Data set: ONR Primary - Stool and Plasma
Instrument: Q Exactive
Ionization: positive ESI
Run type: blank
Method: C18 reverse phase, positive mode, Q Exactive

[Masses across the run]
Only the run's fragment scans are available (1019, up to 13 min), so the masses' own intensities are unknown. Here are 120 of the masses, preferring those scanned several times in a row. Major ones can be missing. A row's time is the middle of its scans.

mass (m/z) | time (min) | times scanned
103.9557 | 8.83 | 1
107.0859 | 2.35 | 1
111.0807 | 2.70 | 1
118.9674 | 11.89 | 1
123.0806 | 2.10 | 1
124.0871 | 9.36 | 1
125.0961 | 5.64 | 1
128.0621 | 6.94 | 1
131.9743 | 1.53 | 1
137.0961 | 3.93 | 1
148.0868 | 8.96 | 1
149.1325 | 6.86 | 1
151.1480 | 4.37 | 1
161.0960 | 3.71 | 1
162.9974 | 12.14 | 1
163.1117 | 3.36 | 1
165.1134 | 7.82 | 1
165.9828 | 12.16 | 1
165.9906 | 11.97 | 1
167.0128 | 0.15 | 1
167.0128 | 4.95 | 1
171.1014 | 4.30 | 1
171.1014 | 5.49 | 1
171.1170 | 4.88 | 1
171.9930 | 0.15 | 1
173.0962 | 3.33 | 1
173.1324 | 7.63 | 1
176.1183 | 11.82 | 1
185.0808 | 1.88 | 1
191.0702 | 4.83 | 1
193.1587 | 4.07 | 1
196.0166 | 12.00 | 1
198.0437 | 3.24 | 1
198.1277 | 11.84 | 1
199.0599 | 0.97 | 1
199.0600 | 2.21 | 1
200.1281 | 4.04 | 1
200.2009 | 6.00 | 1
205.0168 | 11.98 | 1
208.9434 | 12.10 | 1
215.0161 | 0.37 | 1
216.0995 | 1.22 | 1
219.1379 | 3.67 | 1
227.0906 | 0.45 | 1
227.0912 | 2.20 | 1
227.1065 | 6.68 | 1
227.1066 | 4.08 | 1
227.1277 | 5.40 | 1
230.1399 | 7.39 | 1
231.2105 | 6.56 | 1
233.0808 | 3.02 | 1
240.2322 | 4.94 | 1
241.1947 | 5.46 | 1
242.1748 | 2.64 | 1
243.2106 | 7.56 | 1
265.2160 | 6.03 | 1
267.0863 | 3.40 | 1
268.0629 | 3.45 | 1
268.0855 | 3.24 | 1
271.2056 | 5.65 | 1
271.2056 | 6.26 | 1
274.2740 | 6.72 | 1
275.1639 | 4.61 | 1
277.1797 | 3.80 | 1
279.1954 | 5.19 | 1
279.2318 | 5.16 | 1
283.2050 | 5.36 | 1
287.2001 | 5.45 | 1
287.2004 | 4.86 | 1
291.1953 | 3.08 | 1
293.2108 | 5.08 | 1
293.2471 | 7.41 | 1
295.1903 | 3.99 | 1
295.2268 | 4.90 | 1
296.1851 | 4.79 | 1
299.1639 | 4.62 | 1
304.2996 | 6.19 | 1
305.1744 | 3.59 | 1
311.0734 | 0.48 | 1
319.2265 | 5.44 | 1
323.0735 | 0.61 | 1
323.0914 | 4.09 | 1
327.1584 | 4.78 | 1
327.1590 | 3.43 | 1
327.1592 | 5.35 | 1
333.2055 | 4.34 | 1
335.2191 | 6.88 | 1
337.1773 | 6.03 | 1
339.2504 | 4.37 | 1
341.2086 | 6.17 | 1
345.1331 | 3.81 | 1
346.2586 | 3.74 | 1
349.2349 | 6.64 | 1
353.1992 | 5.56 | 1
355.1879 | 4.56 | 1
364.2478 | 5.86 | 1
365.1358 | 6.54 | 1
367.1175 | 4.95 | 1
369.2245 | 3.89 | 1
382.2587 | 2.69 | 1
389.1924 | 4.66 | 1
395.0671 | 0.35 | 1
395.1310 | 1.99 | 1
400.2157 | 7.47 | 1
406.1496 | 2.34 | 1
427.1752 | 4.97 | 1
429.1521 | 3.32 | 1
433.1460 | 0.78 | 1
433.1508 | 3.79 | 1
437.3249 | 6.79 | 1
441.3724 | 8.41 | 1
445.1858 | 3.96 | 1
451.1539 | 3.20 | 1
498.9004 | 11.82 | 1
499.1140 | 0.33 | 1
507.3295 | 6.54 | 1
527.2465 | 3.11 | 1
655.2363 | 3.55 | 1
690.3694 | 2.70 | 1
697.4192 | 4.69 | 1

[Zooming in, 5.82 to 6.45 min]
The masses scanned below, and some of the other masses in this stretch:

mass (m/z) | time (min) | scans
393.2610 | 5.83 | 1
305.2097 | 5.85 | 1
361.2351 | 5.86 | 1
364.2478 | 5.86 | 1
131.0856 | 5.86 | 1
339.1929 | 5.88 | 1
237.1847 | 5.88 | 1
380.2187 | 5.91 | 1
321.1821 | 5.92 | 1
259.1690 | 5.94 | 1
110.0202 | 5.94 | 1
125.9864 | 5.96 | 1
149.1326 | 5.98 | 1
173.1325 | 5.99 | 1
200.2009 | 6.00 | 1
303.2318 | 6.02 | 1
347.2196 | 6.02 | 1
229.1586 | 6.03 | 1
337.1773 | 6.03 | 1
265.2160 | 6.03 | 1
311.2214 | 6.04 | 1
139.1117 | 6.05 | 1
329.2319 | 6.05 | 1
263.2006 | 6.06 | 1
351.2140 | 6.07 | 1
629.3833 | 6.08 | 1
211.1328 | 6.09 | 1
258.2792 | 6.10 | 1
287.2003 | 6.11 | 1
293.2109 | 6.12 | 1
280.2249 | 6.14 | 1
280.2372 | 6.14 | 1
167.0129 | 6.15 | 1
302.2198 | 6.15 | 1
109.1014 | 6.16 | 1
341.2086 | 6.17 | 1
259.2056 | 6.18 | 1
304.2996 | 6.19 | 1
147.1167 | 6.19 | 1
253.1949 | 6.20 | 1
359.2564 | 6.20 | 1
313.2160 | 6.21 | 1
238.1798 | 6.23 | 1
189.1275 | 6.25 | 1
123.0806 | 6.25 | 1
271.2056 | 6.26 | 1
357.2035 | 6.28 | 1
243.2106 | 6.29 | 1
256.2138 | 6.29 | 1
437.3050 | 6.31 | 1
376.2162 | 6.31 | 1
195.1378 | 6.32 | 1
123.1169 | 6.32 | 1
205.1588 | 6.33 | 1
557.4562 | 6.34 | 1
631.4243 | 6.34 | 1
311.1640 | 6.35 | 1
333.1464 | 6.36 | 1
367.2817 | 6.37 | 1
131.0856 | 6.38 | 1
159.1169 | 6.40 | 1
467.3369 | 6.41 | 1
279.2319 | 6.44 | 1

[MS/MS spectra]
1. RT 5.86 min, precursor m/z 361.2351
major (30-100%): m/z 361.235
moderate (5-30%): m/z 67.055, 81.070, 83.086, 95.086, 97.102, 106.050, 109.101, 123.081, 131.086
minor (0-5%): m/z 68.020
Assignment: Ion formula probably C20H34NaO4+. This ion alone may not settle the call.

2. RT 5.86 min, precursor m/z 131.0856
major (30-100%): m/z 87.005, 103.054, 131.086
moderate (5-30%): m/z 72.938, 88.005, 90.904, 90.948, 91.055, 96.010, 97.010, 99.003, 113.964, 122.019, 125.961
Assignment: Losses from the precursor: C2H4 to 103.054. Peaks explained: 103.054 C8H7+, 91.055 C7H7+. Ion formula probably C10H11+. Much of the strong signal is not assigned to this ion.

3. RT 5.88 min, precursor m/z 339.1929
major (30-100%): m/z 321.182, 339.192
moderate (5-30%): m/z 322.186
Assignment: Losses from the precursor: H2O to 321.182. C20H28NaO3+; most likely C20H28O3 as [M+Na]+. No structure assigned.

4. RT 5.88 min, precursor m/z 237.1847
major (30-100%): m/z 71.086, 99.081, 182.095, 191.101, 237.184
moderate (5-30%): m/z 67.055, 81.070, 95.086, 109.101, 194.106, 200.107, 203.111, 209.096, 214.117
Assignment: Peaks explained: 99.081 C6H11O+, 95.086 C7H11+, 71.086 C5H11+. Ion formula C15H25O2+; adduct and structure open.

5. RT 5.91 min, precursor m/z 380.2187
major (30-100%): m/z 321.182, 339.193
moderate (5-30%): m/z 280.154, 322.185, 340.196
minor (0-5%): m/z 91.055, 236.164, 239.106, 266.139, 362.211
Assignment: Ion formula probably C22H31NNaO3+. This ion alone may not settle the call.

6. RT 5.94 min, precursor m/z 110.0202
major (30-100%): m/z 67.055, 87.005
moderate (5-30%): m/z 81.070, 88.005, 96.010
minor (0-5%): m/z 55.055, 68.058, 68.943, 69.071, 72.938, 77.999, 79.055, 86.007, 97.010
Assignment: Likely inorganic or metal-containing ion. This scan alone may not settle the call.

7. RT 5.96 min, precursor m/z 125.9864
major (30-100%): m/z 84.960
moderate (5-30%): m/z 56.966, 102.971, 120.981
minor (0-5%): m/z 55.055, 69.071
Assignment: Probably not a sample metabolite as such: calcium adduct ion, CaC3H4NO2+.

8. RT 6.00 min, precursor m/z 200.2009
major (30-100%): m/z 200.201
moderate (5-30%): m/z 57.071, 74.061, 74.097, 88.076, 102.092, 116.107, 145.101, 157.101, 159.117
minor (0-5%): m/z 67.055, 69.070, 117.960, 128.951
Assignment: Assigned product ions: 116.107 C6H14NO+, 102.092 C5H12NO+, 88.076 C4H10NO+, 74.061 C3H8NO+. C12H26NO+; most likely C12H25NO as [M+H]+. No structure assigned.
Chance of each structure for C12H25NO [M+H]+:
- Dodecanamide, CCCCCCCCCCCC(N)=O, p=0.11
- something else, p=0.89

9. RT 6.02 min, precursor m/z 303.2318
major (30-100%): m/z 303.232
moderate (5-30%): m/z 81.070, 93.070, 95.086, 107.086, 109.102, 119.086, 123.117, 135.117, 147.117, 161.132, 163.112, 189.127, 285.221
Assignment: Fragment formulas: 163.112 C11H15O+, 161.132 C12H17+, 107.086 C8H11+. Ion formula C20H31O2+; adduct and structure open.

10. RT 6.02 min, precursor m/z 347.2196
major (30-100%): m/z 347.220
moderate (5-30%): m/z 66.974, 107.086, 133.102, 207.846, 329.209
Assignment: Losses from the precursor: H2O to 329.209. Fragment formulas: 329.209 C19H30NaO3+, 133.102 C10H13+, 107.086 C8H11+. Ion formula probably C19H32NaO4+.

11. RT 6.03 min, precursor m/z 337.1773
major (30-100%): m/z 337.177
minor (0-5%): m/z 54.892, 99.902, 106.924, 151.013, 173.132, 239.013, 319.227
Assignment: Ion formula probably C20H26NaO3+. This scan alone may not settle the call.

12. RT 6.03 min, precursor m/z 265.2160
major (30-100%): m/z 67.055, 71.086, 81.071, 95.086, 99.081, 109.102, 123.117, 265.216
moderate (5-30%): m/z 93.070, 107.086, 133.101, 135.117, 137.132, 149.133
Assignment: Assigned ions: 109.102 C8H13+, 99.081 C6H11O+, 95.086 C7H11+, 81.071 C6H9+, 71.086 C5H11+, 67.055 C5H7+. Ion formula C17H29O2+; adduct and structure open. Class: Fatty Acyls.

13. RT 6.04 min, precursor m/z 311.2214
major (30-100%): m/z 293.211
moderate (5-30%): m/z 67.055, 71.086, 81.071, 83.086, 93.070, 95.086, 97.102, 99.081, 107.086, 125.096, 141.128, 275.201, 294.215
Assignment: Fragment formulas: 293.211 C18H29O3+, 71.086 C5H11+. Ion formula C18H31O4+; adduct and structure open.

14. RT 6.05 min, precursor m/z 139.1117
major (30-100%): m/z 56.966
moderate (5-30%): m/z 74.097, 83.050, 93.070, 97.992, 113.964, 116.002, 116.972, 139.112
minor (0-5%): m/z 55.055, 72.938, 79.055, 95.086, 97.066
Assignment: Losses from the precursor: C4H8 to 83.050. Assigned ions: 93.070 C7H9+, 83.050 C5H7O+. C9H15O+; most likely C9H14O as [M+H]+. No structure assigned. Much of the strong signal is not assigned to this ion.

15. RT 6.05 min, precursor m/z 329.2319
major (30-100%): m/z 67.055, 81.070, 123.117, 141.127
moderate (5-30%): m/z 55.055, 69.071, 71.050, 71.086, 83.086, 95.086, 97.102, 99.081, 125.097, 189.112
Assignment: Peaks explained: 141.127 C9H17O+, 81.070 C6H9+. C18H33O5+; most likely C18H32O5 as [M+H]+. No structure assigned.

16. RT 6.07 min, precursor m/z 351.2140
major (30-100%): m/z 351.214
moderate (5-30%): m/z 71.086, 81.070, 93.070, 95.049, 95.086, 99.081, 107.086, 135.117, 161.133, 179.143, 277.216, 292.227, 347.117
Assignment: Appears at about the same time as scan 15, and together they fit one molecule, C18H32O5, as [M+H]+ there and [M+Na]+ here. That would make the ion C18H32NaO5+.

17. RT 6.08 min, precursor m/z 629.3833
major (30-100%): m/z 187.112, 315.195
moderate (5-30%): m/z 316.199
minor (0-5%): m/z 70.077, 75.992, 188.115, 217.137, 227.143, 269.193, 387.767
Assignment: Peaks explained: 227.143 C16H19O+, 187.112 C13H15O+. Ion formula C40H53O6+; adduct and structure open.

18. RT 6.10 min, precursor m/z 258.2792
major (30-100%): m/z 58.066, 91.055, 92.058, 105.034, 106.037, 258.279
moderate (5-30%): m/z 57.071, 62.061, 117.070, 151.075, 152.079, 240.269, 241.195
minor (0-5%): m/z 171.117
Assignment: Fragments: 62.061 C2H8NO+, 58.066 C3H8N+, 57.071 C4H9+. C16H36NO+; most likely C16H35NO as [M+H]+. No structure assigned.

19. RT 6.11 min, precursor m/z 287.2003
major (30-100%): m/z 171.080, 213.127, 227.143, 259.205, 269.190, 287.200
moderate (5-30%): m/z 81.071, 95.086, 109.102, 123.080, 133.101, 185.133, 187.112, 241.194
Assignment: Losses from the precursor: H2O to 269.190, CO to 259.205, CH2O2 to 241.194. Fragment formulas: 269.190 C19H25O+, 213.127 C15H17O+. C19H27O2+; most likely C19H26O2 as [M+H]+. No structure assigned.
Chance of each structure for C19H26O2 [M+H]+:
- 19-Nor-4-hydroxyabieta-8,11,13-trien-7-one, CC(C)c1ccc2c(c1)C(=O)CC1C(C)(O)CCCC21C, p=0.16
- something else, p=0.84

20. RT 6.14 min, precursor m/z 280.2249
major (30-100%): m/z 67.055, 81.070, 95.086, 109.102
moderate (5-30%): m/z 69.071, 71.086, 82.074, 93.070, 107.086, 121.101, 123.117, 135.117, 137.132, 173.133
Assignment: Small ions: 71.086 C5H11+. Formula: undetermined. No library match.

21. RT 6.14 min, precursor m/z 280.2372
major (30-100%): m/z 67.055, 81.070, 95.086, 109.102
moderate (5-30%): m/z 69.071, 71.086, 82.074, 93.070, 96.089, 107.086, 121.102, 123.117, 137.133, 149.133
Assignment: Small ions: 123.117 C9H15+, 121.102 C9H13+, 109.102 C8H13+, 95.086 C7H11+, 81.070 C6H9+. Formula: undetermined. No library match.

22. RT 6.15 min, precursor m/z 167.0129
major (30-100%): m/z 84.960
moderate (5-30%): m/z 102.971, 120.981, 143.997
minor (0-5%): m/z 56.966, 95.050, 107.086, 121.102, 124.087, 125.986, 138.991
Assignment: Likely inorganic or metal-containing ion.

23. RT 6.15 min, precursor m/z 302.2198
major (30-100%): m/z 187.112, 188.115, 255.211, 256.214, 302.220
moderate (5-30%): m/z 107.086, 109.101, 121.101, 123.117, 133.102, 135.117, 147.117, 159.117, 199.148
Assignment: Losses from the precursor: CH2O2 to 256.214. Ion formula probably C20H29O2+. What was isolated is the M+1 isotope of that ion.

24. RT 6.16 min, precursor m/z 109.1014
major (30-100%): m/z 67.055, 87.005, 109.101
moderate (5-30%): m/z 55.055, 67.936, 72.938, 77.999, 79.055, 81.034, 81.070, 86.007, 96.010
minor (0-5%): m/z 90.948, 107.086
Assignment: Losses from the precursor: C2H4 to 81.070, C3H6 to 67.055. Assigned ions: 81.070 C6H9+, 79.055 C6H7+, 67.055 C5H7+, 55.055 C4H7+. Ion formula C8H13+; adduct and structure open.

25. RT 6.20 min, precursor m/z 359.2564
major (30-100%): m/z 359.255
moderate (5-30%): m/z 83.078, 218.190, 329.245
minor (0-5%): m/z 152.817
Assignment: Ion formula probably C21H36NaO3+. This ion alone may not settle the call.

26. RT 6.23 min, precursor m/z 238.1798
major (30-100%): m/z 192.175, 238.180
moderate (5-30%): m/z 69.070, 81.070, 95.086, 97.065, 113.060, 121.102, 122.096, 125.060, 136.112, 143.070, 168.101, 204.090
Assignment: Losses from the precursor: CH2O2 to 192.175. Assigned product ions: 192.175 C13H22N+, 97.065 C6H9O+. C14H24NO2+; most likely C14H23NO2 as [M+H]+. No structure assigned.

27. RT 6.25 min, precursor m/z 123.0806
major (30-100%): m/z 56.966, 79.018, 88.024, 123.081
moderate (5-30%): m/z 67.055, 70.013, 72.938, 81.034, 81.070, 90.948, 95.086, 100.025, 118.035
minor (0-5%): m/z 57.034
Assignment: Losses from the precursor: C2H2O to 81.070, C3H6 to 81.034. C8H11O+; most likely C8H10O as [M+H]+. No structure assigned.

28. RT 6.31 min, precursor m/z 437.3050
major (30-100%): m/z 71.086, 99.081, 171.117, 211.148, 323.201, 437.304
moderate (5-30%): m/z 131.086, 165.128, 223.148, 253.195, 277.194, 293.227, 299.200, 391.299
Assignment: Assigned ions: 323.201 C22H27O2+, 211.148 C16H19+, 171.117 C13H15+, 165.128 C11H17O+, 99.081 C6H11O+, 71.086 C5H11+. Ion formula probably C29H41O3+.

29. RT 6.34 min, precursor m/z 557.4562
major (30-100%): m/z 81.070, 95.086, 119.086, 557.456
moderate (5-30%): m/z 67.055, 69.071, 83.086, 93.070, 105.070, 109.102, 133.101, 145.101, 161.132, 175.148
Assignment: Peaks explained: 119.086 C9H11+, 109.102 C8H13+, 105.070 C8H9+, 95.086 C7H11+, 81.070 C6H9+, 67.055 C5H7+. Ion formula C36H61O4+; adduct and structure open. Class: Fatty Acyls.

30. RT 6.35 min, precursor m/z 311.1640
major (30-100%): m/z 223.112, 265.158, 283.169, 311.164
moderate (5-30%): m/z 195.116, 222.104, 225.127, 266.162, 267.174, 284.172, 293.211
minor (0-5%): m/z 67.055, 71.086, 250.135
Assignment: Peaks explained: 283.169 C19H23O2+, 267.174 C19H23O+, 265.158 C19H21O+, 223.112 C16H15O+. Ion formula C20H23O3+; adduct and structure open.

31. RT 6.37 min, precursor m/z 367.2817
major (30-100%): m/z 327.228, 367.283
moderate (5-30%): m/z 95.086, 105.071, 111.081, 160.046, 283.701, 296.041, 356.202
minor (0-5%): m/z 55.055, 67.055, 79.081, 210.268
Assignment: Small ions: 111.081 C7H11O+, 105.071 C8H9+, 95.086 C7H11+, 67.055 C5H7+. Formula: undetermined. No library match.

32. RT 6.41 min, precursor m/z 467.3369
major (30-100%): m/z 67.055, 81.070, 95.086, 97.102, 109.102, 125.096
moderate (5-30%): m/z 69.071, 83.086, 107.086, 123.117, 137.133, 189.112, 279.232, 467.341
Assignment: Assigned ions: 109.102 C8H13+, 95.086 C7H11+, 81.070 C6H9+, 67.055 C5H7+. Ion formula C27H47O6+; adduct and structure open. Class: Fatty Acyls.

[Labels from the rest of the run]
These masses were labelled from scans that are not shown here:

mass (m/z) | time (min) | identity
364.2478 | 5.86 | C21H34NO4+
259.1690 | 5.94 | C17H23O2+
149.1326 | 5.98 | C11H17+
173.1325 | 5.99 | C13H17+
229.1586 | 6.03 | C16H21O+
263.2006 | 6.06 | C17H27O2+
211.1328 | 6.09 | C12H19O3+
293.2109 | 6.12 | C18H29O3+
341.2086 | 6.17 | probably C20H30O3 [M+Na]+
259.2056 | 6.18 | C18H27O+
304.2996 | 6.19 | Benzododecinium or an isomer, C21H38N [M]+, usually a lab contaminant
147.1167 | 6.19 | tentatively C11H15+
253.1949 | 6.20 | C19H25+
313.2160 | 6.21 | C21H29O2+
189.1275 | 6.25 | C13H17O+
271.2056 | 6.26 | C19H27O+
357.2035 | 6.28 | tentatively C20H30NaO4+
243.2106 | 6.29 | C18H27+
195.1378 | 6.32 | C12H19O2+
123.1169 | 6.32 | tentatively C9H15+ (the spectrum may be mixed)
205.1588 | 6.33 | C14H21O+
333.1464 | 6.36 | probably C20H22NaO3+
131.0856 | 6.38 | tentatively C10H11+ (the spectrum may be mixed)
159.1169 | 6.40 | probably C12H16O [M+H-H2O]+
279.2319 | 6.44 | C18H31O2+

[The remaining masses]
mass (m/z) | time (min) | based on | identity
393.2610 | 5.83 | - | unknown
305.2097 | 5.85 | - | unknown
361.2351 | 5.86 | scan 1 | tentatively C20H34NaO4+
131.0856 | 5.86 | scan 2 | tentatively C10H11+ (the spectrum may be mixed)
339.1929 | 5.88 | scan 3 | probably C20H28O3 [M+Na]+
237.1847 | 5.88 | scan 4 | probably C15H25O2+
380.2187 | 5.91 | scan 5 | tentatively C22H31NNaO3+
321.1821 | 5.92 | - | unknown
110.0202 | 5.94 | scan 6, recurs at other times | probably an inorganic or metal-containing ion (perhaps background, or a peak's tail)
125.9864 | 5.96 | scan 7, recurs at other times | probably a calcium adduct ion (perhaps background, or a peak's tail)
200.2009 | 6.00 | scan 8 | probably C12H25NO [M+H]+
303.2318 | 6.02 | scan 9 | C20H31O2+
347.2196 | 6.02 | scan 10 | tentatively C19H32NaO4+
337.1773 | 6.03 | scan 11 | tentatively C20H26NaO3+
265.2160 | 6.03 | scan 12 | C17H29O2+
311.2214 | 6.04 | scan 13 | C18H31O4+
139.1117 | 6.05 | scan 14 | probably C9H14O [M+H]+ (the spectrum may be mixed)
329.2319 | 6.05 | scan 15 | probably C18H32O5 [M+H]+
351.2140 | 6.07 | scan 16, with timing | probably [M+Na]+ of the molecule that gives 329.2319 (C18H32O5)
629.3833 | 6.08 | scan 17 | probably C40H53O6+
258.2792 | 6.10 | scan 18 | probably C16H35NO [M+H]+
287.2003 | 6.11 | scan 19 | probably C19H26O2 [M+H]+
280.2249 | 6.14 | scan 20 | unknown
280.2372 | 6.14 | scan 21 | unknown
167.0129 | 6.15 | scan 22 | probably an inorganic or metal-containing ion
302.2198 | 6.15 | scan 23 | perhaps an isotope peak of C20H29O2+
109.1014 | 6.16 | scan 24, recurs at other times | probably C8H13+ (perhaps background, or a peak's tail)
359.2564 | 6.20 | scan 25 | tentatively C21H36NaO3+
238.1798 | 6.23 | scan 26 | probably C14H23NO2 [M+H]+
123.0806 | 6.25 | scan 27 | probably C8H10O [M+H]+
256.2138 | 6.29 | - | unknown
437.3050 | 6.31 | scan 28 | tentatively C29H41O3+
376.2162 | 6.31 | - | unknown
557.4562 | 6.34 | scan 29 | C36H61O4+
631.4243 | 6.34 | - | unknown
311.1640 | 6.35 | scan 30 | C20H23O3+
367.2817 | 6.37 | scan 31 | unknown
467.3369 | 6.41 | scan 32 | C27H47O6+

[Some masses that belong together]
- At 6.05 min, 2 masses probably come from one molecule, C18H32O5: 329.2319 [M+H]+ and 351.2140 [M+Na]+.